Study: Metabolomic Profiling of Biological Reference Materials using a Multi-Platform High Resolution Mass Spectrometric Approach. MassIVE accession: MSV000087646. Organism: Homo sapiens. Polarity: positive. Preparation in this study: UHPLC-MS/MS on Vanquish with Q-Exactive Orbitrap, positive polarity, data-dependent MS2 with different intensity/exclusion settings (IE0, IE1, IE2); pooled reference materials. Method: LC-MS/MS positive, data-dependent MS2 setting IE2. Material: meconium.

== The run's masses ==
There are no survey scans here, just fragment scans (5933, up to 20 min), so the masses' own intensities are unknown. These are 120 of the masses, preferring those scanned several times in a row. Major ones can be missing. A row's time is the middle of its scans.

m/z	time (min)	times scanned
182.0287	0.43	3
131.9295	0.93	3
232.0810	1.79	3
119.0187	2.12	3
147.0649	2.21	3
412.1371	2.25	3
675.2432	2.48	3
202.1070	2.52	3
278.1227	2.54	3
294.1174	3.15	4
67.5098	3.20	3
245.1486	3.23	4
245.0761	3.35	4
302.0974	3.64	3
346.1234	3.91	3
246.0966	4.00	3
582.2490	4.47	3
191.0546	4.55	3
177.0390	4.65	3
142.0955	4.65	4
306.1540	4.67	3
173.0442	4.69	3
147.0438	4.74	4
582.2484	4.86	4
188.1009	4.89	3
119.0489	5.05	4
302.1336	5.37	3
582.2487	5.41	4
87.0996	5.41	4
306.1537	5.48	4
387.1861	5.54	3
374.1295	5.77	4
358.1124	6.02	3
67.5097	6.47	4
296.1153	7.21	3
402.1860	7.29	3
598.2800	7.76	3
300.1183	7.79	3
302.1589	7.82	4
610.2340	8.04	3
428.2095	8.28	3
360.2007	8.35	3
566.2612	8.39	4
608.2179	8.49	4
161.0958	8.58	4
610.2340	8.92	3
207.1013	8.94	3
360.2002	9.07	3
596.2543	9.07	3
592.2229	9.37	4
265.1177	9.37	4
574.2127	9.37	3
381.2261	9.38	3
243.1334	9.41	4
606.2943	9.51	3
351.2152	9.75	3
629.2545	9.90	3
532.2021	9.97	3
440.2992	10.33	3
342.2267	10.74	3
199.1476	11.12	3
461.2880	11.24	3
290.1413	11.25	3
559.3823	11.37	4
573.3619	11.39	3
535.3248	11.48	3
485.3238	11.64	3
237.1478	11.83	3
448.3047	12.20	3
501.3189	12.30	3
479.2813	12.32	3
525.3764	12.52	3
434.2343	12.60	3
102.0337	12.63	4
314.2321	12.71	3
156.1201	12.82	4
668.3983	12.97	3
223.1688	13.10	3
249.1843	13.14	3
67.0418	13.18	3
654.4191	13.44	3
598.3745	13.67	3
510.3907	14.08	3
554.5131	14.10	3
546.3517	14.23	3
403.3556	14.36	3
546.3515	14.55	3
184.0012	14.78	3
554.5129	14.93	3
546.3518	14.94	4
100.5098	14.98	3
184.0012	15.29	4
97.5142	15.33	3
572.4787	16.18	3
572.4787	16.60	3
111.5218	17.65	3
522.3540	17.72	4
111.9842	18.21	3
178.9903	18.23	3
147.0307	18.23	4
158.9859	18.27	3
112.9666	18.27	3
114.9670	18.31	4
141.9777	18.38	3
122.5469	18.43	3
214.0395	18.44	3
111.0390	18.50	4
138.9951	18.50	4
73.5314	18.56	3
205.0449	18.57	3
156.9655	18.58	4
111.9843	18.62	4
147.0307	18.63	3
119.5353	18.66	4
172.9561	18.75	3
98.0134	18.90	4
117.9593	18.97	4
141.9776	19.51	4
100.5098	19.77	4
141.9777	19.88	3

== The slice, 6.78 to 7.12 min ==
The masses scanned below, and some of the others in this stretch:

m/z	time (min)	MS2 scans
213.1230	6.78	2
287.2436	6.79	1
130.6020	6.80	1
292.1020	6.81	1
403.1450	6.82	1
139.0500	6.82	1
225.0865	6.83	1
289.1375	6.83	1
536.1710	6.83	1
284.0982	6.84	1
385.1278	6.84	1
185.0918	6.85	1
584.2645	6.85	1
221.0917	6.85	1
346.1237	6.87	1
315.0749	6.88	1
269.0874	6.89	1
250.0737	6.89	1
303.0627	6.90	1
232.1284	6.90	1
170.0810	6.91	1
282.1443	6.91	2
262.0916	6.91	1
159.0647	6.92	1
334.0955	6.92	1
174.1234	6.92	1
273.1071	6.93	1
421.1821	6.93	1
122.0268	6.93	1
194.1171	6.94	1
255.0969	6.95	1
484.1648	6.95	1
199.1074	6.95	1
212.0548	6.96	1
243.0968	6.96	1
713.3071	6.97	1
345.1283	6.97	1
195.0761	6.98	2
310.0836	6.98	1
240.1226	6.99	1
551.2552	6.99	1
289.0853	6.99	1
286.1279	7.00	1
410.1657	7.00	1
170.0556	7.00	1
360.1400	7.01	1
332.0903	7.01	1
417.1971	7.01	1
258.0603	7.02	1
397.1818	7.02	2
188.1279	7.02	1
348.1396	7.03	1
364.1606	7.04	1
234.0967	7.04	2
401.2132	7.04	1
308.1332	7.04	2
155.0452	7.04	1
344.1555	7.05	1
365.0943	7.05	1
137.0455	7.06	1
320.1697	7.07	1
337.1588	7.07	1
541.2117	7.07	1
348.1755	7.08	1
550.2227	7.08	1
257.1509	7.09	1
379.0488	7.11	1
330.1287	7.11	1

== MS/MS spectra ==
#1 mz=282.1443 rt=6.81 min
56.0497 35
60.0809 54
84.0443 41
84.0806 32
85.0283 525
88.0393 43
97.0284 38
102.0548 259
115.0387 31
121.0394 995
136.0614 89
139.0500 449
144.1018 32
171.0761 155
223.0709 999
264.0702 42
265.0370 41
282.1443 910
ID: The ion is C13H20N3O4+. Confidence 0.99.
Possible structures for C13H20N3O4 [M]+ (probability):
C[N+](C)(C)CC(CC(=O)O)OC(=O)C=Cc1cnc[nH]1 (in silico) (0.13)
not listed (0.87)
Annotated peaks:
m/z 282.1443 precursor
m/z 223.0709 C10H11N2O4+ (C3H9N lost)
m/z 171.0761 C7H11N2O3+
m/z 139.0500 C6H7N2O2+
m/z 121.0394 C6H5N2O+
m/z 102.0548 C4H8NO2+
m/z 88.0393 C3H6NO2+
m/z 85.0283 C4H5O2+
m/z 84.0443 C4H6NO+
m/z 60.0809 C3H10N+

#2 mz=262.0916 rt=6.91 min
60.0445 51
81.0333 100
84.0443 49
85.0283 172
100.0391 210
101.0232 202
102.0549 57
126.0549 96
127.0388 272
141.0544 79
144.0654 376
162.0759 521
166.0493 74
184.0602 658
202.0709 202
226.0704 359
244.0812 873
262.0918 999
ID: The ion is C10H16NO7+. Confidence 1.00.
Annotated peaks:
m/z 262.0918 precursor
m/z 244.0812 C10H14NO6+ (H2O lost)
m/z 226.0704 C10H12NO5+ (2 H2O lost)
m/z 202.0709 C8H12NO5+ (C2H4O2 lost)
m/z 184.0602 C8H10NO4+ (C2H6O3 lost)
m/z 166.0493 C8H8NO3+
m/z 162.0759 C6H12NO4+
m/z 144.0654 C6H10NO3+
m/z 141.0544 C7H9O3+
m/z 127.0388 C6H7O3+
m/z 126.0549 C6H8NO2+
m/z 102.0549 C4H8NO2+
m/z 101.0232 C4H5O3+
m/z 100.0391 C4H6NO2+
m/z 85.0283 C4H5O2+
m/z 84.0443 C4H6NO+
m/z 81.0333 C5H5O+
m/z 60.0445 C2H6NO+

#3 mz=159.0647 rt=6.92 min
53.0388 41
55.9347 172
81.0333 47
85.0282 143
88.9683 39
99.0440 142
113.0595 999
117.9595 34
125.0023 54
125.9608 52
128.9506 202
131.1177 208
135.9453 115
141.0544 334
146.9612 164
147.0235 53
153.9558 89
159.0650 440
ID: Likely formula C7H10O4 ([M+H]+, ion C7H11O4+). Confidence 0.91.
Possible structures for C7H10O4 [M+H]+ (probability):
3-hydroxy-4-methoxy-2-methyl-2,3-dihydropyran-6-one, COC1=CC(=O)OC(C)C1O (0.21)
COC1=CC(=O)C(O)CC1O (in silico) (0.05)
not listed (0.74)
Annotated peaks:
m/z 159.0650 precursor
m/z 141.0544 C7H9O3+ (H2O lost)
m/z 113.0595 C6H9O2+ (CH2O2 lost)
m/z 99.0440 C5H7O2+ (C2H4O2 lost)
m/z 85.0282 C4H5O2+ (C3H6O2 lost)
m/z 81.0333 C5H5O+ (C2H6O3 lost)
m/z 53.0388 C4H5+

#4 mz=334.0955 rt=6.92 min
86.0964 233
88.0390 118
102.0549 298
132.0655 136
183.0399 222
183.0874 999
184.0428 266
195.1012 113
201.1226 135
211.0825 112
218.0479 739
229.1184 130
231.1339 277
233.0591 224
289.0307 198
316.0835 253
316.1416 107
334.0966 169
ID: Small ions: 132.0655 C5H10NO3+, 102.0549 C4H8NO2+, 88.0390 C3H6NO2+, 86.0964 C5H12N+. Commonly read as 86.0964 (leucine or isoleucine immonium), though other structures fit. No confident formula. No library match.

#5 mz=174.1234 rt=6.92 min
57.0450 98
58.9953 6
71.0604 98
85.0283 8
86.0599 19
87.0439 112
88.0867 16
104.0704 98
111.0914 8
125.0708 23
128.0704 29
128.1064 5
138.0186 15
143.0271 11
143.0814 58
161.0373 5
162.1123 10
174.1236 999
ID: Likely formula C7H15N3O2 ([M+H]+, ion C7H16N3O2+). Confidence 0.98. Class: Carboxylic acids and derivatives.
Possible structures for C7H15N3O2 [M+H]+ (probability):
CN=C(NC)NCCCC(=O)O (in silico) (0.21)
not listed (0.79)
Annotated peaks:
m/z 174.1236 precursor
m/z 143.0814 C6H11N2O2+ (CH5N lost)
m/z 128.0704 C6H10NO2+ (CH6N2 lost)
m/z 125.0708 C6H9N2O+
m/z 111.0914 C6H11N2+ (CH5NO2 lost)
m/z 104.0704 C4H10NO2+ (C3H6N2 lost)
m/z 88.0867 C3H10N3+ (C4H6O2 lost)
m/z 87.0439 C4H7O2+ (C3H9N3 lost)
m/z 86.0599 C4H8NO+ (C3H8N2O lost)
m/z 85.0283 C4H5O2+ (C3H11N3 lost)
m/z 71.0604 C3H7N2+
m/z 57.0450 C2H5N2+

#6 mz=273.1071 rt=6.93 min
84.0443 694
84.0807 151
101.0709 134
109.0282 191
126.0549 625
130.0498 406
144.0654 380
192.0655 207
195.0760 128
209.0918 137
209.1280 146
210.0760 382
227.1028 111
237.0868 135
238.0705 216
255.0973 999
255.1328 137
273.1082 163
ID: Likely formula C11H16N2O6 ([M+H]+, ion C11H17N2O6+). Confidence 0.85. Class: Carboxylic acids and derivatives.
Annotated peaks:
m/z 273.1082 precursor
m/z 255.0973 C11H15N2O5+ (H2O lost)
m/z 238.0705 C11H12NO5+ (H2O + NH3 lost)
m/z 237.0868 C11H13N2O4+ (2 H2O lost)
m/z 227.1028 C10H15N2O4+ (CH2O2 lost)
m/z 210.0760 C10H12NO4+ (CH5NO2 lost)
m/z 209.0918 C10H13N2O3+ (CH2O2 + H2O lost)
m/z 195.0760 C9H11N2O3+ (C2H6O3 lost)
m/z 192.0655 C10H10NO3+
m/z 144.0654 C6H10NO3+
m/z 130.0498 C5H8NO3+
m/z 126.0549 C6H8NO2+
m/z 109.0282 C6H5O2+
m/z 101.0709 C4H9N2O+
m/z 84.0807 C5H10N+
m/z 84.0443 C4H6NO+

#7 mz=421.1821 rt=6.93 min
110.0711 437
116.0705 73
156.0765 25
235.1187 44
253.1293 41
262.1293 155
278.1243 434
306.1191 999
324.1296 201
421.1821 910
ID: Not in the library, but it fragments like Pglu-his-pro (O=C1CCC(C(=O)NC(Cc2cnc[nH]2)C(=O)N2CCCC2C(=O)O)N1) offset by +57.0215 = +C2H3NO. Ion C18H25N6O6+, neutral C18H24N6O6. The formula is firmer than the structure.
Annotated peaks:
m/z 421.1821 precursor
m/z 324.1296 C13H18N5O5+ (C5H7NO lost)
m/z 306.1191 C13H16N5O4+
m/z 278.1243 C12H16N5O3+
m/z 235.1187 C11H15N4O2+
m/z 156.0765 C6H10N3O2+
m/z 116.0705 C5H10NO2+
m/z 110.0711 C5H8N3+

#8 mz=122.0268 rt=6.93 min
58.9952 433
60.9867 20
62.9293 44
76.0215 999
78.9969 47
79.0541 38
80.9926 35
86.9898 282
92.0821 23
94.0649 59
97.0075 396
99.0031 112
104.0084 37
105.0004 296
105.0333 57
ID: Neutral losses: NH3 to 105.0004, H2O + NH3 to 86.9898, CH2O2 to 76.0215. No confident formula. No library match.

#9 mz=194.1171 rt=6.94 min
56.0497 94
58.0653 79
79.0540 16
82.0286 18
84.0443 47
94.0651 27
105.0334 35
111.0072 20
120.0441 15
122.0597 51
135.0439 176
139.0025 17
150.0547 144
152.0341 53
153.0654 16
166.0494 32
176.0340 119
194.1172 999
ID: The ion is C11H16NO2+. May be an in-source fragment. Confidence 0.98.
Annotated peaks:
m/z 194.1172 precursor
m/z 150.0547 C8H8NO2+ (C3H8 lost)
m/z 135.0439 C8H7O2+ (C3H9N lost)
m/z 122.0597 C7H8NO+ (C4H8O lost)
m/z 120.0441 C7H6NO+ (C4H10O lost)
m/z 105.0334 C7H5O+ (C4H11NO lost)
m/z 94.0651 C6H8N+
m/z 84.0443 C4H6NO+
m/z 82.0286 C4H4NO+
m/z 79.0540 C6H7+
m/z 58.0653 C3H8N+
m/z 56.0497 C3H6N+

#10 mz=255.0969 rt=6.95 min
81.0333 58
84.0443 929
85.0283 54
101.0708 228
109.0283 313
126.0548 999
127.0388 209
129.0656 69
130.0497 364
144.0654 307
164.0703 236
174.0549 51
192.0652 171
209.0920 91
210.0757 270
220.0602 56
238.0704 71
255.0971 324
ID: Comes out with scan 6, and the two masses fit one molecule, C11H16N2O6, as [M+H]+ there and [M+H-H2O]+ here. That would make the ion C11H15N2O5+.
Annotated peaks:
m/z 255.0971 precursor
m/z 238.0704 C11H12NO5+ (NH3 lost)
m/z 220.0602 C11H10NO4+ (H2O + NH3 lost)
m/z 210.0757 C10H12NO4+ (CH3NO lost)
m/z 209.0920 C10H13N2O3+ (CH2O2 lost)
m/z 192.0652 C10H10NO3+ (CH5NO2 lost)
m/z 174.0549 C10H8NO2+
m/z 164.0703 C9H10NO2+ (C2H5NO3 lost)
m/z 144.0654 C6H10NO3+
m/z 130.0497 C5H8NO3+
m/z 129.0656 C5H9N2O2+
m/z 127.0388 C6H7O3+
m/z 126.0548 C6H8NO2+
m/z 109.0283 C6H5O2+
m/z 101.0708 C4H9N2O+
m/z 85.0283 C4H5O2+
m/z 84.0443 C4H6NO+
m/z 81.0333 C5H5O+

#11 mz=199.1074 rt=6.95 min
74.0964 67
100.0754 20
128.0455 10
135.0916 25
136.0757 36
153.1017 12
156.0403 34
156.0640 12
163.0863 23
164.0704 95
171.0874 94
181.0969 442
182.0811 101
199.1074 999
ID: The ion is C9H15N2O3+. Confidence 0.99.
Annotated peaks:
m/z 199.1074 precursor
m/z 182.0811 C9H12NO3+ (NH3 lost)
m/z 181.0969 C9H13N2O2+ (H2O lost)
m/z 164.0704 C9H10NO2+ (H2O + NH3 lost)
m/z 163.0863 C9H11N2O+ (2 H2O lost)
m/z 136.0757 C8H10NO+ (CH5NO2 lost)
m/z 135.0916 C8H11N2+ (CH2O2 + H2O lost)
m/z 100.0754 C5H10NO+ (C4H5NO2 lost)
m/z 74.0964 C4H12N+

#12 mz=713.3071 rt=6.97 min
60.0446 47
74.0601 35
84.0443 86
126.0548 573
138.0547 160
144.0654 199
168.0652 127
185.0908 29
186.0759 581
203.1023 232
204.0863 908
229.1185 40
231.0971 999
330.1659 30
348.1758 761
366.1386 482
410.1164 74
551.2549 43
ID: Tentative formulas, best first: C28H49N4O17+ 0.58. Top candidate: [M+H]+ of C28H48N4O17. Assuming C28H49N4O17+: assigned product ions: 366.1386 C14H24NO10+, 348.1758 C14H26N3O7+, 231.0971 C9H15N2O5+, 204.0863 C8H14NO5+, 203.1023 C8H15N2O4+, 186.0759 C8H12NO4+, 168.0652 C8H10NO3+, 144.0654 C6H10NO3+, 138.0547 C7H8NO2+, 126.0548 C6H8NO2+, 84.0443 C4H6NO+, 60.0446 C2H6NO+. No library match.

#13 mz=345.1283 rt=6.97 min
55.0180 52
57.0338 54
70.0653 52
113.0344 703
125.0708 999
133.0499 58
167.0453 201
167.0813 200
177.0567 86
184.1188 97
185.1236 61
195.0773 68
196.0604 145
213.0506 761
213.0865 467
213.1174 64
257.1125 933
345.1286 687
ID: Ion formula probably C14H21N2O8+. Confidence 0.57.
Annotated peaks:
m/z 345.1286 precursor
m/z 257.1125 C11H17N2O5+ (C3H4O3 lost)
m/z 213.0865 C9H13N2O4+
m/z 213.0506 C8H9N2O5+
m/z 196.0604 C9H10NO4+
m/z 167.0813 C8H11N2O2+
m/z 167.0453 C7H7N2O3+
m/z 133.0499 C5H9O4+
m/z 125.0708 C6H9N2O+
m/z 113.0344 C4H5N2O2+
m/z 70.0653 C4H8N+
m/z 57.0338 C3H5O+
m/z 55.0180 C3H3O+

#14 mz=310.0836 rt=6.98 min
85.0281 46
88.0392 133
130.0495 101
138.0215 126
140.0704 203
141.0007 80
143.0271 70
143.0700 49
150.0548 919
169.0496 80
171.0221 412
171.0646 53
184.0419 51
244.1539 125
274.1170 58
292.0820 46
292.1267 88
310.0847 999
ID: Small ions: 169.0496 C8H9O4+, 143.0700 C7H11O3+, 140.0704 C7H10NO2+, 130.0495 C5H8NO3+, 88.0392 C3H6NO2+. No confident formula. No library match.

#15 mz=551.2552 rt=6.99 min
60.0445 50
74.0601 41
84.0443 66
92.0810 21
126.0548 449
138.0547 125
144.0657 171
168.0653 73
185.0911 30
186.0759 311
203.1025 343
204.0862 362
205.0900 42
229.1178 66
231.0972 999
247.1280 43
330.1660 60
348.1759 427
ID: Likely formula C22H38N4O12 ([M+H]+, ion C22H39N4O12+). Confidence 0.99.
Possible structures for C22H38N4O12 [M+H]+ (probability):
CC(=O)NC1C(OC(C)C(N)C(=O)NC(CCC(=O)O)C(=O)NC(C(=O)O)C(C)C)OC(CO)C(O)C1O (in silico) (0.11)
not listed (0.89)
Annotated peaks:
m/z 348.1759 C14H26N3O7+
m/z 330.1660 C14H24N3O6+
m/z 247.1280 C10H19N2O5+
m/z 231.0972 C9H15N2O5+
m/z 229.1178 C10H17N2O4+
m/z 204.0862 C8H14NO5+
m/z 203.1025 C8H15N2O4+
m/z 186.0759 C8H12NO4+
m/z 168.0653 C8H10NO3+
m/z 144.0657 C6H10NO3+
m/z 138.0547 C7H8NO2+
m/z 126.0548 C6H8NO2+
m/z 84.0443 C4H6NO+
m/z 74.0601 C3H8NO+
m/z 60.0445 C2H6NO+

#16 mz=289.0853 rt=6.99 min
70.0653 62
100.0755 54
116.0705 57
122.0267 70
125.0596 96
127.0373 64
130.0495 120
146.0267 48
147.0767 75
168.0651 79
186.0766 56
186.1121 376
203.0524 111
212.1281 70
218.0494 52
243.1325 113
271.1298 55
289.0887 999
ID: Small ions: 168.0651 C8H10NO3+, 147.0767 C5H11N2O3+, 130.0495 C5H8NO3+, 125.0596 C7H9O2+, 116.0705 C5H10NO2+, 100.0755 C5H10NO+, 70.0653 C4H8N+. Commonly read as 70.0653 (proline immonium), though other structures fit. No confident formula. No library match.

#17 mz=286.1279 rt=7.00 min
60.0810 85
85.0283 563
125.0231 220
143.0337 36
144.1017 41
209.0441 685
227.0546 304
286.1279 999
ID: The ion is C13H20NO6+. Confidence 0.99.
Annotated peaks:
m/z 286.1279 precursor
m/z 227.0546 C10H11O6+ (C3H9N lost)
m/z 209.0441 C10H9O5+
m/z 144.1017 C7H14NO2+
m/z 143.0337 C6H7O4+
m/z 125.0231 C6H5O3+
m/z 85.0283 C4H5O2+
m/z 60.0810 C3H10N+

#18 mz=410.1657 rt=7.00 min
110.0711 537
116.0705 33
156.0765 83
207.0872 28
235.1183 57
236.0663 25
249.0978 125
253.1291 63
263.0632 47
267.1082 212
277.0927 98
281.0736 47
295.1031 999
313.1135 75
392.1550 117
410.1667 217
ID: Likely formula C17H23N5O7 ([M+H]+, ion C17H24N5O7+). Confidence 0.99. Class: Polypeptides.
Possible structures for C17H23N5O7 [M+H]+ (probability):
CC(=O)NC(CC(=O)O)C(=O)NC(Cc1cnc[nH]1)C(=O)N1CCCC1C(=O)O (in silico) (0.22)
not listed (0.78)
Annotated peaks:
m/z 410.1667 precursor
m/z 392.1550 C17H22N5O6+ (H2O lost)
m/z 313.1135 C12H17N4O6+ (C5H7NO lost)
m/z 295.1031 C12H15N4O5+
m/z 277.0927 C12H13N4O4+
m/z 267.1082 C11H15N4O4+
m/z 253.1291 C11H17N4O3+
m/z 249.0978 C11H13N4O3+
m/z 156.0765 C6H10N3O2+
m/z 110.0711 C5H8N3+

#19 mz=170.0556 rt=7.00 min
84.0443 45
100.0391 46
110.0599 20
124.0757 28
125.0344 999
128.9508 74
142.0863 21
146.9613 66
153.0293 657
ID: The ion is C6H8N3O3+. Confidence 1.00. Class: Diazines.
Annotated peaks:
m/z 153.0293 C6H5N2O3+ (NH3 lost)
m/z 125.0344 C5H5N2O2+ (CH3NO lost)
m/z 100.0391 C4H6NO2+ (C2H2N2O lost)
m/z 84.0443 C4H6NO+ (C2H2N2O2 lost)

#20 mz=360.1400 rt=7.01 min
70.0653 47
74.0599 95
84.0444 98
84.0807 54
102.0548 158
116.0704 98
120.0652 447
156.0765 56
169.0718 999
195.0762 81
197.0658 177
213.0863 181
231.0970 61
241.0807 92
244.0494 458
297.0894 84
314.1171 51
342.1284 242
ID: Ion formula probably C14H22N3O8+. This scan alone may not settle the call.

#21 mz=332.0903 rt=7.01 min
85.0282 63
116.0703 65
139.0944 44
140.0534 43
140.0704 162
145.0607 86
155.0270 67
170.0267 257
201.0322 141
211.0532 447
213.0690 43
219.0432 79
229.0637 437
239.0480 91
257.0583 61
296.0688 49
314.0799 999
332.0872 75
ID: Ion formula probably C12H18N3O6S+. Another ion of the same compound would help confirm this. Confidence 0.86.
Annotated peaks:
m/z 332.0872 precursor
m/z 314.0799 C12H16N3O5S+ (H2O lost)
m/z 296.0688 C12H14N3O4S+ (2 H2O lost)
m/z 257.0583 C10H13N2O4S+ (C2H5NO2 lost)
m/z 239.0480 C10H11N2O3S+ (C2H7NO3 lost)
m/z 229.0637 C9H13N2O3S+
m/z 219.0432 C7H11N2O4S+
m/z 213.0690 C9H13N2O2S+
m/z 211.0532 C9H11N2O2S+
m/z 201.0322 C7H9N2O3S+
m/z 170.0267 C7H8NO2S+
m/z 155.0270 C6H7N2OS+
m/z 145.0607 C5H9N2O3+
m/z 140.0704 C7H10NO2+
m/z 140.0534 C7H10NS+
m/z 116.0703 C5H10NO2+
m/z 85.0282 C4H5O2+

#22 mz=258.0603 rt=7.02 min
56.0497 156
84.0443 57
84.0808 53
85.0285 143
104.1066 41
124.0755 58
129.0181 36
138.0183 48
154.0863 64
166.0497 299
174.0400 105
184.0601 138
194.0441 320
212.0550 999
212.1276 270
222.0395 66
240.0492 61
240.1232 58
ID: Likely formula C10H11NO7 ([M+H]+, ion C10H12NO7+). Confidence 0.72. Class: Carboxylic acids and derivatives.
Annotated peaks:
m/z 240.0492 C10H10NO6+ (H2O lost)
m/z 222.0395 C10H8NO5+ (2 H2O lost)
m/z 212.0550 C9H10NO5+ (CH2O2 lost)
m/z 194.0441 C9H8NO4+ (CH2O2 + H2O lost)
m/z 184.0601 C8H10NO4+ (C2H2O3 lost)
m/z 174.0400 C6H8NO5+ (C4H4O2 lost)
m/z 166.0497 C8H8NO3+ (C2H4O4 lost)
m/z 138.0183 C6H4NO3+
m/z 124.0755 C7H10NO+
m/z 85.0285 C4H5O2+
m/z 84.0443 C4H6NO+
m/z 56.0497 C3H6N+

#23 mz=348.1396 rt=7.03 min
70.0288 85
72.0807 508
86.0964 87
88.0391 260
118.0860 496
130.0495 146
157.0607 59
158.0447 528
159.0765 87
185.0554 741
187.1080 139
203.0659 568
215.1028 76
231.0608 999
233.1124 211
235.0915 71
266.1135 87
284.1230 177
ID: Likely formula C13H21N3O8 ([M+H]+, ion C13H22N3O8+). Confidence 0.96.
Possible structures for C13H21N3O8 [M+H]+ (probability):
Asp-Asp-Val, CC(C)C(NC(=O)C(CC(=O)O)NC(=O)C(N)CC(=O)O)C(=O)O (0.47)
not listed (0.53)
Annotated peaks:
m/z 284.1230 C12H18N3O5+ (CH2O2 + H2O lost)
m/z 266.1135 C12H16N3O4+
m/z 235.0915 C8H15N2O6+
m/z 233.1124 C9H17N2O5+
m/z 231.0608 C8H11N2O6+
m/z 215.1028 C9H15N2O4+
m/z 203.0659 C7H11N2O5+
m/z 187.1080 C8H15N2O3+
m/z 185.0554 C7H9N2O4+
m/z 159.0765 C6H11N2O3+
m/z 158.0447 C6H8NO4+
m/z 157.0607 C6H9N2O3+
m/z 130.0495 C5H8NO3+
m/z 118.0860 C5H12NO2+
m/z 88.0391 C3H6NO2+
m/z 86.0964 C5H12N+
m/z 72.0807 C4H10N+
m/z 70.0288 C3H4NO+

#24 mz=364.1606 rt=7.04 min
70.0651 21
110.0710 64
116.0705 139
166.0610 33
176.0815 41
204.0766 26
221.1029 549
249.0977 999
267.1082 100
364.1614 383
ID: C16H21N5O5, seen as [M+H]+. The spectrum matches Pglu-his-pro, C(=O)(NC(Cc1cnc[nH]1)C(=O)N1CCCC1C(=O)O)C1CCC(=O)N1 (MSI level 2). Regioisomers cannot be ruled out by MS2. Belongs to Organic Polymers / Polypeptides.
Annotated peaks:
m/z 364.1614 precursor
m/z 267.1082 C11H15N4O4+ (C5H7NO lost)
m/z 249.0977 C11H13N4O3+
m/z 221.1029 C10H13N4O2+ from *C(Cc1cnc[nH]1)NC(=O)C1CCC(=O)N1
m/z 204.0766 C10H10N3O2+
m/z 176.0815 C9H10N3O+
m/z 166.0610 C7H8N3O2+
m/z 116.0705 C5H10NO2+
m/z 110.0710 C5H8N3+ histidine immonium
m/z 70.0651 C4H8N+ pyrrolinium (proline/pyrrolidine immonium)

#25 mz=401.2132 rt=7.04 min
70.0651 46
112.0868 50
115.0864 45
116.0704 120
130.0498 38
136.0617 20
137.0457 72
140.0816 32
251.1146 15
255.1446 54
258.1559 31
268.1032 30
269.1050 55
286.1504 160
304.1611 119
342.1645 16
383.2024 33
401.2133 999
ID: Likely formula C16H28N6O6 ([M+H]+, ion C16H29N6O6+). Confidence 0.97. Class: Polypeptides.
Annotated peaks:
m/z 401.2133 precursor
m/z 383.2024 C16H27N6O5+ (H2O lost)
m/z 304.1611 C11H22N5O5+ (C5H7NO lost)
m/z 286.1504 C11H20N5O4+
m/z 268.1032 C10H14N5O4+
m/z 258.1559 C10H20N5O3+
m/z 255.1446 C11H19N4O3+
m/z 140.0816 C6H10N3O+
m/z 137.0457 C5H5N4O+
m/z 136.0617 C5H6N5+
m/z 130.0498 C5H8NO3+
m/z 116.0704 C5H10NO2+
m/z 115.0864 C5H11N2O+
m/z 112.0868 C5H10N3+
m/z 70.0651 C4H8N+

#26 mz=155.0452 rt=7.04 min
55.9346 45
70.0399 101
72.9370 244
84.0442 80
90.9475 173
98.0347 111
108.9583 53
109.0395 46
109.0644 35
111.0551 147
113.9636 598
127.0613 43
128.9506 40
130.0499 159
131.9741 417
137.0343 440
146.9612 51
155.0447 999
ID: Ion formula probably C6H7N2O3+. The call may need more than this one scan.

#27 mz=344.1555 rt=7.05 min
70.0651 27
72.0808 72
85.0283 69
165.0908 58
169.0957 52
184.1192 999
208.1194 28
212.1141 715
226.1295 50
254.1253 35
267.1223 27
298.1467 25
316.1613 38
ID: Neutral losses: C5H8O4 to 212.1141. Small ions: 85.0283 C4H5O2+, 72.0808 C4H10N+. No confident formula. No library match.

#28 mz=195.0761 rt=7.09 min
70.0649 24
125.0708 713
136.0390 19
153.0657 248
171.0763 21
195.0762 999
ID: The ion is C9H11N2O3+. May be an in-source fragment. Confidence 1.00.
Annotated peaks:
m/z 195.0762 precursor
m/z 153.0657 C7H9N2O2+ (C2H2O lost)
m/z 125.0708 C6H9N2O+ (C3H2O2 lost)

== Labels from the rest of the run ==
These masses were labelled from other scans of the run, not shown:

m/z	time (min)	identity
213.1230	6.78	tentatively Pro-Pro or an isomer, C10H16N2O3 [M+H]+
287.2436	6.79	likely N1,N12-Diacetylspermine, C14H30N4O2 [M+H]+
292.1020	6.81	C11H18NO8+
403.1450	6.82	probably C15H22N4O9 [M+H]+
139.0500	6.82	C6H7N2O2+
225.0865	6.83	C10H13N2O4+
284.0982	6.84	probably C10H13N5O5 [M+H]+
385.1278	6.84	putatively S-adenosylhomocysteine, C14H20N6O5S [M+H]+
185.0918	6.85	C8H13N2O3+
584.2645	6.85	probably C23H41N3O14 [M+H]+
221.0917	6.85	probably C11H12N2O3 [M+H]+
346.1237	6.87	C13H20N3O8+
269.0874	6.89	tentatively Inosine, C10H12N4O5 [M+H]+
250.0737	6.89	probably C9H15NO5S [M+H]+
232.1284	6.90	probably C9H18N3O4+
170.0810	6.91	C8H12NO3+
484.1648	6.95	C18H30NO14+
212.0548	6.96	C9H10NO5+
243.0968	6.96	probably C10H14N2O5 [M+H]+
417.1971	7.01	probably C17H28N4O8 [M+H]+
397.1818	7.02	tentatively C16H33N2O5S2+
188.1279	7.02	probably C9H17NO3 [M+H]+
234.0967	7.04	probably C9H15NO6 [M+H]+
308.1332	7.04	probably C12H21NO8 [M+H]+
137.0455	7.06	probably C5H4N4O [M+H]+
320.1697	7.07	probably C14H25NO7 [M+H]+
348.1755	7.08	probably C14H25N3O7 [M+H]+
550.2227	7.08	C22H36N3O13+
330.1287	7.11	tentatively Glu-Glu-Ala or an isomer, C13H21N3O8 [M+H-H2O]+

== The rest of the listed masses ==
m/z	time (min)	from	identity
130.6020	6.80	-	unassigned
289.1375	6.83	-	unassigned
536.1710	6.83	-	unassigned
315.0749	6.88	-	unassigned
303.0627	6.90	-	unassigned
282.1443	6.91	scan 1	C13H20N3O4+
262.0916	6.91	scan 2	C10H16NO7+
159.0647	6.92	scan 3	probably C7H10O4 [M+H]+
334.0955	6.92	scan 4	unassigned
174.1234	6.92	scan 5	probably C7H15N3O2 [M+H]+
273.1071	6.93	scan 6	probably C11H16N2O6 [M+H]+
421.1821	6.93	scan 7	C18H25N6O6+
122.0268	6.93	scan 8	unassigned
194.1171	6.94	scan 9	C11H16NO2+
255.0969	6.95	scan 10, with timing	probably [M+H-H2O]+ of the molecule that gives 273.1071 (C11H16N2O6)
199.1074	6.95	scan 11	C9H15N2O3+
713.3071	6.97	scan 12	unassigned
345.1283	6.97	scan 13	tentatively C14H21N2O8+
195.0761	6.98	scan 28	C9H11N2O3+
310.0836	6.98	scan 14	unassigned
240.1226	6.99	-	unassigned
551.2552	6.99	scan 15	probably C22H38N4O12 [M+H]+
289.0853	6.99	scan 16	unassigned
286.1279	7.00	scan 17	C13H20NO6+
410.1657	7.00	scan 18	probably C17H23N5O7 [M+H]+
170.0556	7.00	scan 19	C6H8N3O3+
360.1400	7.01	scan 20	tentatively C14H22N3O8+
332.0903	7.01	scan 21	tentatively C12H18N3O6S+
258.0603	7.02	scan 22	probably C10H11NO7 [M+H]+
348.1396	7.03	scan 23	probably C13H21N3O8 [M+H]+
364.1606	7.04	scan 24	putatively Pglu-his-pro, C16H21N5O5 [M+H]+
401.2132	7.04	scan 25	probably C16H28N6O6 [M+H]+
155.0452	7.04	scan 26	tentatively C6H7N2O3+
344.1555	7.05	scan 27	unassigned
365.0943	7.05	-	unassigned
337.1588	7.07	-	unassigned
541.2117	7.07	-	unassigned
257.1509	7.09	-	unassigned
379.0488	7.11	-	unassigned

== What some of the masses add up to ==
- At 6.93 min, 2 masses probably come from one molecule, C11H16N2O6: 273.1071 [M+H]+ and 255.0969 [M+H-H2O]+.